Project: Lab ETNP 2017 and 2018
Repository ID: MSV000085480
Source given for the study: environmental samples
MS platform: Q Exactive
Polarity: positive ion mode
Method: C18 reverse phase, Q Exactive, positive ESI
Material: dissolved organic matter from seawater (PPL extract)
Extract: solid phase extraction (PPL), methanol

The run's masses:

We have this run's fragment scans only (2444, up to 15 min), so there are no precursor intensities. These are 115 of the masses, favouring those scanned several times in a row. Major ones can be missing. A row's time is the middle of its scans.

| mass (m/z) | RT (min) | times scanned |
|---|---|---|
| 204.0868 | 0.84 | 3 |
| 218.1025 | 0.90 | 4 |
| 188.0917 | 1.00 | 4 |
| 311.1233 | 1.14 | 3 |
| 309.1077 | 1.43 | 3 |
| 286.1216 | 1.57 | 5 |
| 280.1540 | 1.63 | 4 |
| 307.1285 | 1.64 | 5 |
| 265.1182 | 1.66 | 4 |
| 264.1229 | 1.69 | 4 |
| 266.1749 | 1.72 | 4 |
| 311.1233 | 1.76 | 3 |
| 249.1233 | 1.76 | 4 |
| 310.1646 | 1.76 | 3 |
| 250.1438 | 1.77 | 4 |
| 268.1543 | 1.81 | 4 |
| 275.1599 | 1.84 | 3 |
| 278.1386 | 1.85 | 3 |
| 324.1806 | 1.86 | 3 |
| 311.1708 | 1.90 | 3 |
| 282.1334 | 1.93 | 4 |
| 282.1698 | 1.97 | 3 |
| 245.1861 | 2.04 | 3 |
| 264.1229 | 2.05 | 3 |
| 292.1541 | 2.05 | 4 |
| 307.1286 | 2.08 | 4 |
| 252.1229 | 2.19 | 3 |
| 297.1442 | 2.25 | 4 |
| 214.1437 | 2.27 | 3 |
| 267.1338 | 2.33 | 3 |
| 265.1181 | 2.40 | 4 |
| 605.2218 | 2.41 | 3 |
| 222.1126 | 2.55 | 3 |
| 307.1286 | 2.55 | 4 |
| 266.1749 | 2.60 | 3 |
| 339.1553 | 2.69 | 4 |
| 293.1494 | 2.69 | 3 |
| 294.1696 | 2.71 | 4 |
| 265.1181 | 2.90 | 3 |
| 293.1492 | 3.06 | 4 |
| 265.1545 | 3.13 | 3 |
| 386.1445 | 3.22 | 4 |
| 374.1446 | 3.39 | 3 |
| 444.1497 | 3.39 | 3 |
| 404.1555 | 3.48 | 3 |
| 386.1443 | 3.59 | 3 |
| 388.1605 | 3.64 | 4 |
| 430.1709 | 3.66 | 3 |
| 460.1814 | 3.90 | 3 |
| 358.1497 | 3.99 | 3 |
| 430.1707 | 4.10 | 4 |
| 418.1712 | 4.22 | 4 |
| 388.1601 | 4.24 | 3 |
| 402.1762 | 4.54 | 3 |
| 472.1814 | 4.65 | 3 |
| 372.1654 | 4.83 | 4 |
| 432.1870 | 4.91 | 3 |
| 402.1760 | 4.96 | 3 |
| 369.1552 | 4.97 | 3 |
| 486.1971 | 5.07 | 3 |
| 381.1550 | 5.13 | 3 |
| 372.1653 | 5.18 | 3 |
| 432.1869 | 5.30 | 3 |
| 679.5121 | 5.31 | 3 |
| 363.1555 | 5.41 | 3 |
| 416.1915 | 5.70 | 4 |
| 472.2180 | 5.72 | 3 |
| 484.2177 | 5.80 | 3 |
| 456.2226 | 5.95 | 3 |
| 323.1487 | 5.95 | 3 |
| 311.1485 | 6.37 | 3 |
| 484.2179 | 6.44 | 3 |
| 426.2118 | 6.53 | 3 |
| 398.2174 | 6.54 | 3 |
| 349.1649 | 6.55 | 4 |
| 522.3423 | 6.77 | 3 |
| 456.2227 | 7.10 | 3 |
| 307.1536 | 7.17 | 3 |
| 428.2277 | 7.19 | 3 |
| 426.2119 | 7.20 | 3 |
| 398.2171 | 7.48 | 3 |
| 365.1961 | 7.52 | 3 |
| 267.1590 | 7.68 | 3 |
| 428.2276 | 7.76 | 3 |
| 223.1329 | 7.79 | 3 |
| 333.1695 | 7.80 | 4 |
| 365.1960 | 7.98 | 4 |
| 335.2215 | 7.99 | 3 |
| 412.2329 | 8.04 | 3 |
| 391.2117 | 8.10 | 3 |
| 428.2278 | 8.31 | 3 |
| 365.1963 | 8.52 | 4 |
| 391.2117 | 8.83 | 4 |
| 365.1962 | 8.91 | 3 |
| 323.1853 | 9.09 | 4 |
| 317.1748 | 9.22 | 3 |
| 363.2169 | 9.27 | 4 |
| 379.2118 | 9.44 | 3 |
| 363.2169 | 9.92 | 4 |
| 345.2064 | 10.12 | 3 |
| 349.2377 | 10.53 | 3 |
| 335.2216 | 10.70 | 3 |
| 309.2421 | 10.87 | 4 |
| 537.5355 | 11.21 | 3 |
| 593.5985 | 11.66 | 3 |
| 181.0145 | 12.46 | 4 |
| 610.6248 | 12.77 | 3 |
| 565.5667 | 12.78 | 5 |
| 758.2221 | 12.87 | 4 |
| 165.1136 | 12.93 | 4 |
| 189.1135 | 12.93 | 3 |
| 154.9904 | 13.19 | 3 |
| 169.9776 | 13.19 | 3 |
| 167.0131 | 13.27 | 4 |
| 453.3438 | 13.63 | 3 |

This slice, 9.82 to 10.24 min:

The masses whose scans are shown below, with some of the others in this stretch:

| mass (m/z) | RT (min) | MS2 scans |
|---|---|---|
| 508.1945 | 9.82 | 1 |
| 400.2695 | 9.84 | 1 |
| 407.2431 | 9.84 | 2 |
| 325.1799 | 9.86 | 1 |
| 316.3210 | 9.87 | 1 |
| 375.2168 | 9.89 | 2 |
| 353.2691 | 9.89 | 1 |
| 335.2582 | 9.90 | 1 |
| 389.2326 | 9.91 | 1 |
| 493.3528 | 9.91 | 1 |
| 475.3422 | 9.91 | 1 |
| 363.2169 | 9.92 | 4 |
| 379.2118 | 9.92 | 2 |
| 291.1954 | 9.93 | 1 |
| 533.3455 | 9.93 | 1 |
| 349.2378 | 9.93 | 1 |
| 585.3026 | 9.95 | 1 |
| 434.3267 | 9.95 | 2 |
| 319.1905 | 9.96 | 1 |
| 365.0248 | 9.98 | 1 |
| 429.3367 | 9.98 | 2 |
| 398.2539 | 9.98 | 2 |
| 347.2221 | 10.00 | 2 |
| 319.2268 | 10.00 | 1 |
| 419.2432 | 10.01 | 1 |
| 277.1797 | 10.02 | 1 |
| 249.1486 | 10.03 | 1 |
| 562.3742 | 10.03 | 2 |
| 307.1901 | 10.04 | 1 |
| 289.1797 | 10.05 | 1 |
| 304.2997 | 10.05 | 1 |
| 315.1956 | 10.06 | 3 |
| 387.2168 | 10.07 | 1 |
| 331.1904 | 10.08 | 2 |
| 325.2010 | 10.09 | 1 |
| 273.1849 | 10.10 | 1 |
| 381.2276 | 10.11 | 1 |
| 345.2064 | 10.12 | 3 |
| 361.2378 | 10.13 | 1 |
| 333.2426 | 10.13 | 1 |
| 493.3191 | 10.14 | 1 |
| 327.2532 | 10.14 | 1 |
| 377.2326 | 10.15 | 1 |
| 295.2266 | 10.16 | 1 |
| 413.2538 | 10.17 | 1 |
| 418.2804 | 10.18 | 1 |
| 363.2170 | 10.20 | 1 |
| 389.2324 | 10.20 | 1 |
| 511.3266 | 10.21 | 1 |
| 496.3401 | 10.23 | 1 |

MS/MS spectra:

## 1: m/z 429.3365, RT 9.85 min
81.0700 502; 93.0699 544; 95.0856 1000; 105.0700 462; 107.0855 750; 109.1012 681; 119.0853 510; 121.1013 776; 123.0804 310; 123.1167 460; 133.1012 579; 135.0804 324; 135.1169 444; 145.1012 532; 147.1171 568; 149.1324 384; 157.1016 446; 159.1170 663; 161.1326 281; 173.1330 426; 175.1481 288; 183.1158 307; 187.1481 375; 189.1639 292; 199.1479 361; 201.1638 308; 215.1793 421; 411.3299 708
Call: Composition C28H45O3+; not identified further.
Peaks:
81.0700 C6H9+
93.0699 C7H9+
95.0856 C7H11+
105.0700 C8H9+
107.0855 C8H11+
109.1012 C8H13+
119.0853 C9H11+
121.1013 C9H13+
123.0804 C8H11O+
123.1167 C9H15+
135.1169 C10H15+
147.1171 C11H15+
149.1324 C11H17+
159.1170 C12H15+
161.1326 C12H17+
173.1330 C13H17+
175.1481 C13H19+
187.1481 C14H19+
189.1639 C14H21+
199.1479 C15H19+
201.1638 C15H21+
215.1793 C16H23+

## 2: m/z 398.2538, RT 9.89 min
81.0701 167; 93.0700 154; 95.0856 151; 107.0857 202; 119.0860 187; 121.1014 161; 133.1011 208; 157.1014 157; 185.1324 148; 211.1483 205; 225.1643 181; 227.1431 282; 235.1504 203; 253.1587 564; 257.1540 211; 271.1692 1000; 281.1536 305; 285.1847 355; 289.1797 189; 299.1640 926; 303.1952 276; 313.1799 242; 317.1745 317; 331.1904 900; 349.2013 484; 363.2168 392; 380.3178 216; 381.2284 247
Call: Ion C21H36NO6+, likely [M+NH4]+ of C21H32O6; structure open.
Peaks:
81.0701 C6H9+
93.0700 C7H9+
95.0856 C7H11+
107.0857 C8H11+
119.0860 C9H11+
121.1014 C9H13+
185.1324 C14H17+
211.1483 C16H19+
253.1587 C18H21O+
271.1692 C18H23O2+
281.1536 C19H21O2+
285.1847 C19H25O2+
289.1797 C18H25O3+
299.1640 C19H23O3+
303.1952 C19H27O3+
313.1799 C20H25O3+
317.1745 C19H25O4+
331.1904 C20H27O4+
349.2013 C20H29O5+
363.2168 C21H31O5+ (H2O + NH3 lost)
381.2284 C21H33O6+ (NH3 lost)

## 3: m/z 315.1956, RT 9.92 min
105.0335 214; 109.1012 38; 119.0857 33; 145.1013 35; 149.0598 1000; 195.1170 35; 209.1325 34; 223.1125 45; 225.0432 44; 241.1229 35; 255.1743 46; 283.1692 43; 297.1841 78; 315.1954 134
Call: Composition C20H27O3+; not identified further.
Peaks:
105.0335 C7H5O+
149.0598 C9H9O2+
255.1743 C18H23O+ (C2H4O2 lost)
283.1692 C19H23O2+ (CH4O lost)
297.1841 C20H25O2+ (H2O lost)
315.1954 C20H27O3+ precursor

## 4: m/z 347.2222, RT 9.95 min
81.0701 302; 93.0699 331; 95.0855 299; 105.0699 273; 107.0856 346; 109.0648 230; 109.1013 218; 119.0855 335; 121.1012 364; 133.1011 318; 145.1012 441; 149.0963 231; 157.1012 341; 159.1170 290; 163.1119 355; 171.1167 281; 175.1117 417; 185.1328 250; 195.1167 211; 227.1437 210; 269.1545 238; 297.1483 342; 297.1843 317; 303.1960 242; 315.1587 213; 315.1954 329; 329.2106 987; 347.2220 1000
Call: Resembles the [M+H-H2O]+ spectrum of Aldosterone (CC12CCC(=O)C=C1CCC1C2C(O)CC2(C=O)C(C(=O)CO)CCC12, m/z 343.1904); the precursor differs by +H4. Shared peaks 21, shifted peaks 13. That gives C21H31O4+. Treat the relationship as a lead only.
Peaks:
81.0701 C6H9+
93.0699 C7H9+
95.0855 C7H11+
105.0699 C8H9+
107.0856 C8H11+
109.0648 C7H9O+
109.1013 C8H13+
119.0855 C9H11+
121.1012 C9H13+
159.1170 C12H15+
171.1167 C13H15+
185.1328 C14H17+
297.1843 C20H25O2+
303.1960 C19H27O3+ (C2H4O lost)
315.1954 C20H27O3+ (CH4O lost)
329.2106 C21H29O3+ (H2O lost)
347.2220 C21H31O4+ precursor

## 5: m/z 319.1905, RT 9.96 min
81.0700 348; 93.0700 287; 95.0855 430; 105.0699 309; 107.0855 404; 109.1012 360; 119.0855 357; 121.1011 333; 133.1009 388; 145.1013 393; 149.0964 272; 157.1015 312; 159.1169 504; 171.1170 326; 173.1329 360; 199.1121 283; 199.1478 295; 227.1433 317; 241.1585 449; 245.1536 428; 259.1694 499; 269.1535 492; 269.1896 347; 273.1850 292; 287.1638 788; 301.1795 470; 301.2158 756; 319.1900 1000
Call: Composition C19H27O4+; not identified further.
Peaks:
81.0700 C6H9+
93.0700 C7H9+
95.0855 C7H11+
105.0699 C8H9+
107.0855 C8H11+
109.1012 C8H13+
119.0855 C9H11+
121.1011 C9H13+
149.0964 C10H13O+
159.1169 C12H15+
171.1170 C13H15+
173.1329 C13H17+
199.1121 C14H15O+
199.1478 C15H19+
227.1433 C16H19O+ (C3H8O3 lost)
241.1585 C17H21O+ (C2H6O3 lost)
245.1536 C16H21O2+ (C3H6O2 lost)
259.1694 C17H23O2+ (C2H4O2 lost)
269.1535 C18H21O2+
273.1850 C18H25O2+ (CH2O2 lost)
287.1638 C18H23O3+ (CH4O lost)
301.1795 C19H25O3+ (H2O lost)
319.1900 C19H27O4+ precursor

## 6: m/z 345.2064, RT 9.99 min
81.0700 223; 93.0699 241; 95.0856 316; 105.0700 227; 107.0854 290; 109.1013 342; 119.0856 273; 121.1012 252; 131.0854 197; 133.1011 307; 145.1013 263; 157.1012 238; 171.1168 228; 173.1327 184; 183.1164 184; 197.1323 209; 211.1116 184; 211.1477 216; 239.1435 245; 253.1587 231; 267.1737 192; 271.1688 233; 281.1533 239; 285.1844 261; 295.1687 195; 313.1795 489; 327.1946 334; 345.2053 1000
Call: Composition C21H29O4+; not identified further.
Peaks:
81.0700 C6H9+
93.0699 C7H9+
95.0856 C7H11+
105.0700 C8H9+
107.0854 C8H11+
109.1013 C8H13+
119.0856 C9H11+
121.1012 C9H13+
131.0854 C10H11+
171.1168 C13H15+
173.1327 C13H17+
183.1164 C14H15+
197.1323 C15H17+
211.1116 C15H15O+
211.1477 C16H19+
239.1435 C17H19O+
253.1587 C18H21O+ (C3H8O3 lost)
267.1737 C19H23O+ (C2H6O3 lost)
271.1688 C18H23O2+ (C3H6O2 lost)
281.1533 C19H21O2+
285.1844 C19H25O2+ (C2H4O2 lost)
295.1687 C20H23O2+
313.1795 C20H25O3+ (CH4O lost)
327.1946 C21H27O3+ (H2O lost)
345.2053 C21H29O4+ precursor

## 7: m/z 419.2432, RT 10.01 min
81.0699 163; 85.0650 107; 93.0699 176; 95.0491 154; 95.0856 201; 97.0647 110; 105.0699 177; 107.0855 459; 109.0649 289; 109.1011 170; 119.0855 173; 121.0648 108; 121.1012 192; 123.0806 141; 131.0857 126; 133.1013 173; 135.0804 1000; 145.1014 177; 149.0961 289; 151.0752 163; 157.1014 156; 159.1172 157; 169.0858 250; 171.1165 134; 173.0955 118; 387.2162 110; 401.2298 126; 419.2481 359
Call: Composition C24H35O6+; not identified further.
Peaks:
81.0699 C6H9+
85.0650 C5H9O+
93.0699 C7H9+
95.0491 C6H7O+
95.0856 C7H11+
97.0647 C6H9O+
105.0699 C8H9+
107.0855 C8H11+
109.0649 C7H9O+
109.1011 C8H13+
119.0855 C9H11+
121.0648 C8H9O+
121.1012 C9H13+
123.0806 C8H11O+
131.0857 C10H11+
149.0961 C10H13O+
151.0752 C9H11O2+
159.1172 C12H15+
169.0858 C9H13O3+
171.1165 C13H15+
173.0955 C12H13O+
387.2162 C23H31O5+ (CH4O lost)

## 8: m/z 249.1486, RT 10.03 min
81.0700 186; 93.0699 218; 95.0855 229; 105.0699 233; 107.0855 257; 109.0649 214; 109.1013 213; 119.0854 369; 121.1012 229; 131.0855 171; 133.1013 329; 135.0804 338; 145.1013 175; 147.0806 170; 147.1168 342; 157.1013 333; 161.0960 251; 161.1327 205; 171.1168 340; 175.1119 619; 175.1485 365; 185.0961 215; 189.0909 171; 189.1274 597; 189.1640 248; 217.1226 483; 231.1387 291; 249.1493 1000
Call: Composition C15H21O3+; not identified further.
Peaks:
81.0700 C6H9+
93.0699 C7H9+
95.0855 C7H11+
105.0699 C8H9+
107.0855 C8H11+
109.0649 C7H9O+
109.1013 C8H13+
119.0854 C9H11+
121.1012 C9H13+
131.0855 C10H11+
147.0806 C10H11O+
147.1168 C11H15+
161.0960 C11H13O+ (C4H8O2 lost)
161.1327 C12H17+ (C3H4O3 lost)
171.1168 C13H15+ (C2H6O3 lost)
175.1119 C12H15O+ (C3H6O2 lost)
175.1485 C13H19+ (C2H2O3 lost)
185.0961 C13H13O+
189.0909 C12H13O2+ (C3H8O lost)
189.1274 C13H17O+ (C2H4O2 lost)
217.1226 C14H17O2+ (CH4O lost)
231.1387 C15H19O2+ (H2O lost)
249.1493 C15H21O3+ precursor

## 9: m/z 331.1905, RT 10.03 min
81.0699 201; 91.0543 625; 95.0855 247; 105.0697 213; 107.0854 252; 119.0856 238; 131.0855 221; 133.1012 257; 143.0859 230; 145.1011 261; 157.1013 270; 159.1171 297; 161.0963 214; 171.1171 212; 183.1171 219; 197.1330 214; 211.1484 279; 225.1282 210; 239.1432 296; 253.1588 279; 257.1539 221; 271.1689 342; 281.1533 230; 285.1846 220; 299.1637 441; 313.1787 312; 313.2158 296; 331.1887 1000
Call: Composition C20H27O4+; not identified further.
Peaks:
81.0699 C6H9+
91.0543 C7H7+
95.0855 C7H11+
105.0697 C8H9+
107.0854 C8H11+
119.0856 C9H11+
131.0855 C10H11+
143.0859 C11H11+
159.1171 C12H15+
161.0963 C11H13O+
171.1171 C13H15+
183.1171 C14H15+
197.1330 C15H17+
211.1484 C16H19+
225.1282 C16H17O+
239.1432 C17H19O+ (C3H8O3 lost)
253.1588 C18H21O+ (C2H6O3 lost)
257.1539 C17H21O2+ (C3H6O2 lost)
271.1689 C18H23O2+ (C2H4O2 lost)
281.1533 C19H21O2+
285.1846 C19H25O2+ (CH2O2 lost)
299.1637 C19H23O3+ (CH4O lost)
313.1787 C20H25O3+ (H2O lost)
331.1887 C20H27O4+ precursor

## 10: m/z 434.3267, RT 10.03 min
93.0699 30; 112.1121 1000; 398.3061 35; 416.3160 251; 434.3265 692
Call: Composition C26H44NO4+; not identified further.
Peaks:
112.1121 C7H14N+
416.3160 C26H42NO3+ (H2O lost)
434.3265 C26H44NO4+ precursor

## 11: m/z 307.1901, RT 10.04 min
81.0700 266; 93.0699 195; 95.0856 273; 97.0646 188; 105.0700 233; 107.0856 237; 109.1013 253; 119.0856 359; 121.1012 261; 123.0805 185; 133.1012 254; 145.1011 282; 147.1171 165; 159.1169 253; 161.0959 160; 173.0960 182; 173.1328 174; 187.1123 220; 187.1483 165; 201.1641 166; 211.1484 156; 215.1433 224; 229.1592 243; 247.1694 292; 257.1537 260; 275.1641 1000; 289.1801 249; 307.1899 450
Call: Composition C18H27O4+; not identified further.
Peaks:
81.0700 C6H9+
93.0699 C7H9+
95.0856 C7H11+
97.0646 C6H9O+
105.0700 C8H9+
107.0856 C8H11+
109.1013 C8H13+
119.0856 C9H11+
121.1012 C9H13+
123.0805 C8H11O+
147.1171 C11H15+
159.1169 C12H15+
161.0959 C11H13O+
173.0960 C12H13O+
173.1328 C13H17+
187.1123 C13H15O+
187.1483 C14H19+
201.1641 C15H21+
211.1484 C16H19+
215.1433 C15H19O+ (C3H8O3 lost)
229.1592 C16H21O+ (C2H6O3 lost)
247.1694 C16H23O2+ (C2H4O2 lost)
257.1537 C17H21O2+
275.1641 C17H23O3+ (CH4O lost)
289.1801 C18H25O3+ (H2O lost)
307.1899 C18H27O4+ precursor

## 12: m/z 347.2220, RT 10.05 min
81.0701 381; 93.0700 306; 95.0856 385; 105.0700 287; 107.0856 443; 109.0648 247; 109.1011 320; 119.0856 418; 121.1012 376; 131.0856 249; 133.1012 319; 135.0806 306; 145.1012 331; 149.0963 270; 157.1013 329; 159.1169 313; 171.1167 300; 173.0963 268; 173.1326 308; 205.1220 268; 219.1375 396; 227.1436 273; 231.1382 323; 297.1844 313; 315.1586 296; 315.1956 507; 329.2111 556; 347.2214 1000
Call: Composition C21H31O4+; not identified further.
Peaks:
81.0701 C6H9+
93.0700 C7H9+
95.0856 C7H11+
105.0700 C8H9+
107.0856 C8H11+
109.0648 C7H9O+
109.1011 C8H13+
119.0856 C9H11+
121.1012 C9H13+
131.0856 C10H11+
149.0963 C10H13O+
159.1169 C12H15+
171.1167 C13H15+
173.0963 C12H13O+
173.1326 C13H17+
205.1220 C13H17O2+
219.1375 C14H19O2+
227.1436 C16H19O+
231.1382 C15H19O2+
297.1844 C20H25O2+
315.1956 C20H27O3+ (CH4O lost)
329.2111 C21H29O3+ (H2O lost)
347.2214 C21H31O4+ precursor

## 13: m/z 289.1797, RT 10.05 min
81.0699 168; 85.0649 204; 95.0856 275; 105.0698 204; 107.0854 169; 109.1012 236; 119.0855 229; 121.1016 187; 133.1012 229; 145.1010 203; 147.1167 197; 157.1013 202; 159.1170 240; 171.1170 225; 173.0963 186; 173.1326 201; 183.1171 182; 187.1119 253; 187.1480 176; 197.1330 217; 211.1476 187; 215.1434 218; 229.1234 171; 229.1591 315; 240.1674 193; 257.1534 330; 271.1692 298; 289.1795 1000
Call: Composition C18H25O3+; not identified further.
Peaks:
81.0699 C6H9+
85.0649 C5H9O+
95.0856 C7H11+
105.0698 C8H9+
107.0854 C8H11+
109.1012 C8H13+
119.0855 C9H11+
121.1016 C9H13+
147.1167 C11H15+
159.1170 C12H15+
171.1170 C13H15+
173.0963 C12H13O+
173.1326 C13H17+
183.1171 C14H15+
187.1119 C13H15O+
187.1480 C14H19+
197.1330 C15H17+ (C3H8O3 lost)
211.1476 C16H19+ (C2H6O3 lost)
215.1434 C15H19O+ (C3H6O2 lost)
229.1591 C16H21O+ (C2H4O2 lost)
257.1534 C17H21O2+ (CH4O lost)
271.1692 C18H23O2+ (H2O lost)
289.1795 C18H25O3+ precursor

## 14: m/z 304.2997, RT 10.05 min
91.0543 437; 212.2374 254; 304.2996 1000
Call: Benzododecinium, CCCCCCCCCCCC[N+](C)(C)Cc1ccccc1 or a close isomer (C21H38N, [M]+). Likely class: Benzene and substituted derivatives.
Peaks:
91.0543 C7H7+
212.2374 C14H30N+ (C7H8 lost)
304.2996 C21H38N+ precursor

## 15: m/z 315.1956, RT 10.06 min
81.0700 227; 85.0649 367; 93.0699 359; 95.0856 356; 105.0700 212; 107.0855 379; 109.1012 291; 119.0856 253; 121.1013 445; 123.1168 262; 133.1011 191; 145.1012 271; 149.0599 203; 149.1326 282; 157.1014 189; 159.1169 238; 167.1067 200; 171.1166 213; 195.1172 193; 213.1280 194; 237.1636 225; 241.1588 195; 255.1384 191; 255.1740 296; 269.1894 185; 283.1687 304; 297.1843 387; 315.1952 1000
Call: Composition C20H27O3+; not identified further.
Peaks:
81.0700 C6H9+
85.0649 C5H9O+
93.0699 C7H9+
95.0856 C7H11+
105.0700 C8H9+
107.0855 C8H11+
109.1012 C8H13+
119.0856 C9H11+
121.1013 C9H13+
123.1168 C9H15+
149.0599 C9H9O2+
149.1326 C11H17+
159.1169 C12H15+
167.1067 C10H15O2+
171.1166 C13H15+
195.1172 C15H15+
213.1280 C15H17O+
237.1636 C18H21+ (C2H6O3 lost)
241.1588 C17H21O+ (C3H6O2 lost)
255.1384 C17H19O2+ (C3H8O lost)
255.1740 C18H23O+ (C2H4O2 lost)
269.1894 C19H25O+ (CH2O2 lost)
283.1687 C19H23O2+ (CH4O lost)
297.1843 C20H25O2+ (H2O lost)
315.1952 C20H27O3+ precursor

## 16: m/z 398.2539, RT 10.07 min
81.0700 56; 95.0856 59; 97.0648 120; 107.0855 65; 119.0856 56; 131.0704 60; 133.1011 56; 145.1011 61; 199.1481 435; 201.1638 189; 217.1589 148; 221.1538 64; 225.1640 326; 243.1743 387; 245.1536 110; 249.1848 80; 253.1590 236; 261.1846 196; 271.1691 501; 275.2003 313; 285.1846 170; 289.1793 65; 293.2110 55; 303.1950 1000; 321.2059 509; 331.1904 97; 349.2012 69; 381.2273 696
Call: Ion C21H36NO6+, likely [M+NH4]+ of C21H32O6; structure open.
Peaks:
81.0700 C6H9+
95.0856 C7H11+
97.0648 C6H9O+
107.0855 C8H11+
119.0856 C9H11+
131.0704 C6H11O3+
199.1481 C15H19+
201.1638 C15H21+
217.1589 C15H21O+
221.1538 C14H21O2+
249.1848 C16H25O2+
253.1590 C18H21O+
261.1846 C17H25O2+
271.1691 C18H23O2+
275.2003 C18H27O2+
285.1846 C19H25O2+
289.1793 C18H25O3+
293.2110 C18H29O3+
303.1950 C19H27O3+
321.2059 C19H29O4+ (C2H7NO2 lost)
331.1904 C20H27O4+
349.2012 C20H29O5+
381.2273 C21H33O6+ (NH3 lost)

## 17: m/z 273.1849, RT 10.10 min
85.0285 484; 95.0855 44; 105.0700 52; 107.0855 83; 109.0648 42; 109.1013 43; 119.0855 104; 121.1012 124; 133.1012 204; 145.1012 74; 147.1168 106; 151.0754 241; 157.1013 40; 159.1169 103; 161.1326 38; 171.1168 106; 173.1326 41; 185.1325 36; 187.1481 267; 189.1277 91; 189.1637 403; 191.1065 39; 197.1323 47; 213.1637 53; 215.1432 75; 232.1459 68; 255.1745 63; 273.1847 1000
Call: Composition C18H25O2+; not identified further.
Peaks:
85.0285 C4H5O2+
95.0855 C7H11+
105.0700 C8H9+
107.0855 C8H11+
109.0648 C7H9O+
109.1013 C8H13+
119.0855 C9H11+
121.1012 C9H13+
147.1168 C11H15+
151.0754 C9H11O2+
159.1169 C12H15+
161.1326 C12H17+
171.1168 C13H15+
173.1326 C13H17+
185.1325 C14H17+ (C4H8O2 lost)
187.1481 C14H19+ (C4H6O2 lost)
189.1277 C13H17O+ (C5H8O lost)
189.1637 C14H21+ (C4H4O2 lost)
191.1065 C12H15O2+ (C6H10 lost)
197.1323 C15H17+ (C3H8O2 lost)
213.1637 C16H21+ (C2H4O2 lost)
215.1432 C15H19O+ (C3H6O lost)
232.1459 C15H20O2+•
255.1745 C18H23O+ (H2O lost)
273.1847 C18H25O2+ precursor

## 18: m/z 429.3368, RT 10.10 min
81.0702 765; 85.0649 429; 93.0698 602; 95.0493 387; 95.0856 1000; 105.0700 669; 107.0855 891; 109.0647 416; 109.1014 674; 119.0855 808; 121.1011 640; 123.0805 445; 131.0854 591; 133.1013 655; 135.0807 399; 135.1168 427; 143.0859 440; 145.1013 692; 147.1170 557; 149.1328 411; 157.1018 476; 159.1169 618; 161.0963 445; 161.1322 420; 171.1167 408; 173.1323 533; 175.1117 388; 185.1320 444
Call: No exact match. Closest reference: Orbifomitellic acid, CC(C)=CCCC(C)C1CCC2(C)C3=C(CCC12C)C1(C)CCC(O)C(C)(C(=O)O)C1CC3=O ([M+H]+ 471.3469), shifted by -42.0106 (-C2H2O). 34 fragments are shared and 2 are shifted. Likely C28H44O3, observed as [M+H]+. Treat the relationship as a lead only.
Peaks:
81.0702 C6H9+
93.0698 C7H9+
105.0700 C8H9+
107.0855 C8H11+
109.0647 C7H9O+
109.1014 C8H13+
119.0855 C9H11+
121.1011 C9H13+
123.0805 C8H11O+
131.0854 C10H11+
135.1168 C10H15+
143.0859 C11H11+
147.1170 C11H15+
149.1328 C11H17+
159.1169 C12H15+
161.0963 C11H13O+
161.1322 C12H17+
171.1167 C13H15+
173.1323 C13H17+
175.1117 C12H15O+
185.1320 C14H17+

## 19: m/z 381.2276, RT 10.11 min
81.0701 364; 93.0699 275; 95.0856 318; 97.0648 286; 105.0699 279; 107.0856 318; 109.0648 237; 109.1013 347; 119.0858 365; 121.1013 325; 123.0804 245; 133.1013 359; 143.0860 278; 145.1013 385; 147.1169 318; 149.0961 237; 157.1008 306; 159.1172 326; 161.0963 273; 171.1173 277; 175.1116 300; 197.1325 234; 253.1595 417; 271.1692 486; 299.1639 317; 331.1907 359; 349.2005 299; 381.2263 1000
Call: Composition C21H33O6+; not identified further.
Peaks:
81.0701 C6H9+
93.0699 C7H9+
95.0856 C7H11+
97.0648 C6H9O+
105.0699 C8H9+
107.0856 C8H11+
109.0648 C7H9O+
109.1013 C8H13+
119.0858 C9H11+
121.1013 C9H13+
123.0804 C8H11O+
143.0860 C11H11+
147.1169 C11H15+
149.0961 C10H13O+
159.1172 C12H15+
161.0963 C11H13O+
171.1173 C13H15+
175.1116 C12H15O+
197.1325 C15H17+
253.1595 C18H21O+
271.1692 C18H23O2+
299.1639 C19H23O3+
331.1907 C20H27O4+
349.2005 C20H29O5+ (CH4O lost)
381.2263 C21H33O6+ precursor

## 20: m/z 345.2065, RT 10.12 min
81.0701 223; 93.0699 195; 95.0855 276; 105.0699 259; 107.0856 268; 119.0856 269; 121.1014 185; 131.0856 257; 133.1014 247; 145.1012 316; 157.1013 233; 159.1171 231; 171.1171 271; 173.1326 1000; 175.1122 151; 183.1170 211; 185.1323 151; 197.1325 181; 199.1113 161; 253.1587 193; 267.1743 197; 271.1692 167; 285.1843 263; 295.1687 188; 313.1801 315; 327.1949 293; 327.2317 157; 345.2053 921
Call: Composition C21H29O4+; not identified further.
Peaks:
81.0701 C6H9+
93.0699 C7H9+
95.0855 C7H11+
105.0699 C8H9+
107.0856 C8H11+
119.0856 C9H11+
121.1014 C9H13+
131.0856 C10H11+
159.1171 C12H15+
171.1171 C13H15+
173.1326 C13H17+
175.1122 C12H15O+
183.1170 C14H15+
185.1323 C14H17+
197.1325 C15H17+
199.1113 C14H15O+
253.1587 C18H21O+ (C3H8O3 lost)
267.1743 C19H23O+ (C2H6O3 lost)
271.1692 C18H23O2+ (C3H6O2 lost)
285.1843 C19H25O2+ (C2H4O2 lost)
295.1687 C20H23O2+
313.1801 C20H25O3+ (CH4O lost)
327.1949 C21H27O3+ (H2O lost)
345.2053 C21H29O4+ precursor

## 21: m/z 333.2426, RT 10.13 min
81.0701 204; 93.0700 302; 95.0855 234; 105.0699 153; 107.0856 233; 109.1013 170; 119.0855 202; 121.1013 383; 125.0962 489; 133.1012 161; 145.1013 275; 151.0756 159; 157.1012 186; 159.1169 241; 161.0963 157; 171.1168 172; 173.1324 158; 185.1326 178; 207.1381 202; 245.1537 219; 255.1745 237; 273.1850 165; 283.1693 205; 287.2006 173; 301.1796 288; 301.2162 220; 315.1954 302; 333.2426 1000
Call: Composition C21H33O3+; not identified further.
Peaks:
81.0701 C6H9+
93.0700 C7H9+
95.0855 C7H11+
105.0699 C8H9+
107.0856 C8H11+
109.1013 C8H13+
119.0855 C9H11+
121.1013 C9H13+
125.0962 C8H13O+
151.0756 C9H11O2+
159.1169 C12H15+
161.0963 C11H13O+
171.1168 C13H15+
173.1324 C13H17+
185.1326 C14H17+
207.1381 C13H19O2+
245.1537 C16H21O2+ (C5H12O lost)
255.1745 C18H23O+
273.1850 C18H25O2+ (C3H8O lost)
287.2006 C19H27O2+ (C2H6O lost)
301.2162 C20H29O2+ (CH4O lost)
333.2426 C21H33O3+ precursor

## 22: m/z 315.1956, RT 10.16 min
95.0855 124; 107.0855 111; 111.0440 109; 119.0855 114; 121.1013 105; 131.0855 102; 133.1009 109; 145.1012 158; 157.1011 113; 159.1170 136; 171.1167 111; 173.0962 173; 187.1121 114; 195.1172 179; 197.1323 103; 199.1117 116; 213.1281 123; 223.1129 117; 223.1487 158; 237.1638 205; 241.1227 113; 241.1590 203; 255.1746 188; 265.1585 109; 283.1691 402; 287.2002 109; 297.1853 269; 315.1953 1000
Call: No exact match. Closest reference: 7-hydroxy-10-(hydroxymethyl)-4,8,11,15-tetramethylbicyclo[11.2.0]pentadeca-4,8,14-trien-6-one, CC1=CC(=O)C(O)C(C)=CC(CO)C(C)CC2C=C(C)C2CC1 ([M+H-2H2O]+ 283.2056), shifted by +31.9898 (+O2). (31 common, 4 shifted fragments) That gives C20H27O3+. The link is tentative.
Peaks:
95.0855 C7H11+
107.0855 C8H11+
111.0440 C6H7O2+
119.0855 C9H11+
121.1013 C9H13+
131.0855 C10H11+
159.1170 C12H15+
171.1167 C13H15+
187.1121 C13H15O+
195.1172 C15H15+
197.1323 C15H17+
199.1117 C14H15O+
213.1281 C15H17O+
223.1487 C17H19+ (C3H8O3 lost)
237.1638 C18H21+ (C2H6O3 lost)
241.1227 C16H17O2+ (C4H10O lost)
241.1590 C17H21O+ (C3H6O2 lost)
287.2002 C19H27O2+ (CO lost)
297.1853 C20H25O2+ (H2O lost)
315.1953 C20H27O3+ precursor

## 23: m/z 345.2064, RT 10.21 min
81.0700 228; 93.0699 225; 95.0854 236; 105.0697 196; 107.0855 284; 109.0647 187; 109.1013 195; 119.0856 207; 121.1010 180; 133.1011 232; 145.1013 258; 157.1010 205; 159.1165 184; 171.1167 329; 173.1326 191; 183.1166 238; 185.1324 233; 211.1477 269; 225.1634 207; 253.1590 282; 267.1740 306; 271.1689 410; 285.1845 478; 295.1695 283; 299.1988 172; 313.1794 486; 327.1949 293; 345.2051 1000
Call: Composition C21H29O4+; not identified further.
Peaks:
81.0700 C6H9+
93.0699 C7H9+
95.0854 C7H11+
105.0697 C8H9+
107.0855 C8H11+
109.0647 C7H9O+
109.1013 C8H13+
119.0856 C9H11+
121.1010 C9H13+
159.1165 C12H15+
171.1167 C13H15+
173.1326 C13H17+
183.1166 C14H15+
185.1324 C14H17+
211.1477 C16H19+
225.1634 C17H21+
253.1590 C18H21O+ (C3H8O3 lost)
267.1740 C19H23O+ (C2H6O3 lost)
271.1689 C18H23O2+ (C3H6O2 lost)
285.1845 C19H25O2+ (C2H4O2 lost)
295.1695 C20H23O2+
313.1794 C20H25O3+ (CH4O lost)
327.1949 C21H27O3+ (H2O lost)
345.2051 C21H29O4+ precursor

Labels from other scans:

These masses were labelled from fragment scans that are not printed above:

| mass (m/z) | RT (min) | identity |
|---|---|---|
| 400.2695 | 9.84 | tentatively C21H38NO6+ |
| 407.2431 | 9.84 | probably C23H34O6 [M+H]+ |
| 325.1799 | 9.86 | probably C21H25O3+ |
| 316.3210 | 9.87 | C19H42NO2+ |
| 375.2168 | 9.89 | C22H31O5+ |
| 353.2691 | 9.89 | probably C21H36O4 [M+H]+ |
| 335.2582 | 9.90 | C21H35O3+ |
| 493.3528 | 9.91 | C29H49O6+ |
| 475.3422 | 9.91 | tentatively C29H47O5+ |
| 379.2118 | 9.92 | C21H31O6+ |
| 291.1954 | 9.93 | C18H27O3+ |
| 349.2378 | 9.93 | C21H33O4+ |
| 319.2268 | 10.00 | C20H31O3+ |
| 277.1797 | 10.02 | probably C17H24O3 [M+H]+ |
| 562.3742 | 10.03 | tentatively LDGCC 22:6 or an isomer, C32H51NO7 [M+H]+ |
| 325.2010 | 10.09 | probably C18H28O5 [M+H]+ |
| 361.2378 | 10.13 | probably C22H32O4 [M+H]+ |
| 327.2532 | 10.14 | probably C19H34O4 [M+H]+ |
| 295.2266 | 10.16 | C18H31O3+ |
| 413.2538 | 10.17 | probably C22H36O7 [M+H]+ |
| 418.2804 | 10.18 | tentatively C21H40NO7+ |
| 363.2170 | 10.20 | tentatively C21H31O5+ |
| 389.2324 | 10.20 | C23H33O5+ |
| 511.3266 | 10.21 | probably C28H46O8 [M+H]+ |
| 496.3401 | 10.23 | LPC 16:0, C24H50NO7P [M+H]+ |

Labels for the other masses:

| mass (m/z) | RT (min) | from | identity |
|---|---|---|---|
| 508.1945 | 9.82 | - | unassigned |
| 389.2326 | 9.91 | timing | probably [M+H-H2O]+ of the molecule that gives 407.2431 (C23H34O6) |
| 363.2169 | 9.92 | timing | probably [M+H-H2O]+ of the molecule that gives 398.2539 (C21H32O6) |
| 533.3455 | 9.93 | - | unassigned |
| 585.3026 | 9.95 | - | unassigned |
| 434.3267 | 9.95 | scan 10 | C26H44NO4+ |
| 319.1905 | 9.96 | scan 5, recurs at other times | C19H27O4+ (perhaps background, or a peak's tail) |
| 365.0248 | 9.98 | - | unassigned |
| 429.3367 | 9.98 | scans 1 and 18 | probably C28H44O3 [M+H]+ |
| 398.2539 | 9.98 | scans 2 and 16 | probably C21H32O6 [M+NH4]+ |
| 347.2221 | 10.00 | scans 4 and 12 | C21H31O4+ |
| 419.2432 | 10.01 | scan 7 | C24H35O6+ |
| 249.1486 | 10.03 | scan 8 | C15H21O3+ |
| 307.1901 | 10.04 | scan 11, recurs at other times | C18H27O4+ (perhaps background, or a peak's tail) |
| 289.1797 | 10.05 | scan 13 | C18H25O3+ |
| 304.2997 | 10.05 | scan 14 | Benzododecinium or an isomer, C21H38N [M]+, usually a lab contaminant |
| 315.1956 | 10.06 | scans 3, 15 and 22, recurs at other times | C20H27O3+ (perhaps background, or a peak's tail) |
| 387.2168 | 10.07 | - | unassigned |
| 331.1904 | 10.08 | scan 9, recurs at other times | C20H27O4+ (perhaps background, or a peak's tail) |
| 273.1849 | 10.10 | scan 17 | C18H25O2+ |
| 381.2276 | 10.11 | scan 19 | C21H33O6+ |
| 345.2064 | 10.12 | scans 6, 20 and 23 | C21H29O4+ |
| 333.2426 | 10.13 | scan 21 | C21H33O3+ |
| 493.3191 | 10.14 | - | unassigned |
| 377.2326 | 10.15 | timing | probably [M+H-2H2O]+ of the molecule that gives 413.2538 (C22H36O7) |

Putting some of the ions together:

- At 9.84 min, 2 masses probably come from one molecule, C23H34O6: 407.2431 [M+H]+ and 389.2326 [M+H-H2O]+.
- At 9.98 min, 2 masses probably come from one molecule, C21H32O6: 398.2539 [M+NH4]+ and 363.2169 [M+H-H2O]+.
- At 10.17 min, 2 masses probably come from one molecule, C22H36O7: 413.2538 [M+H]+ and 377.2326 [M+H-2H2O]+.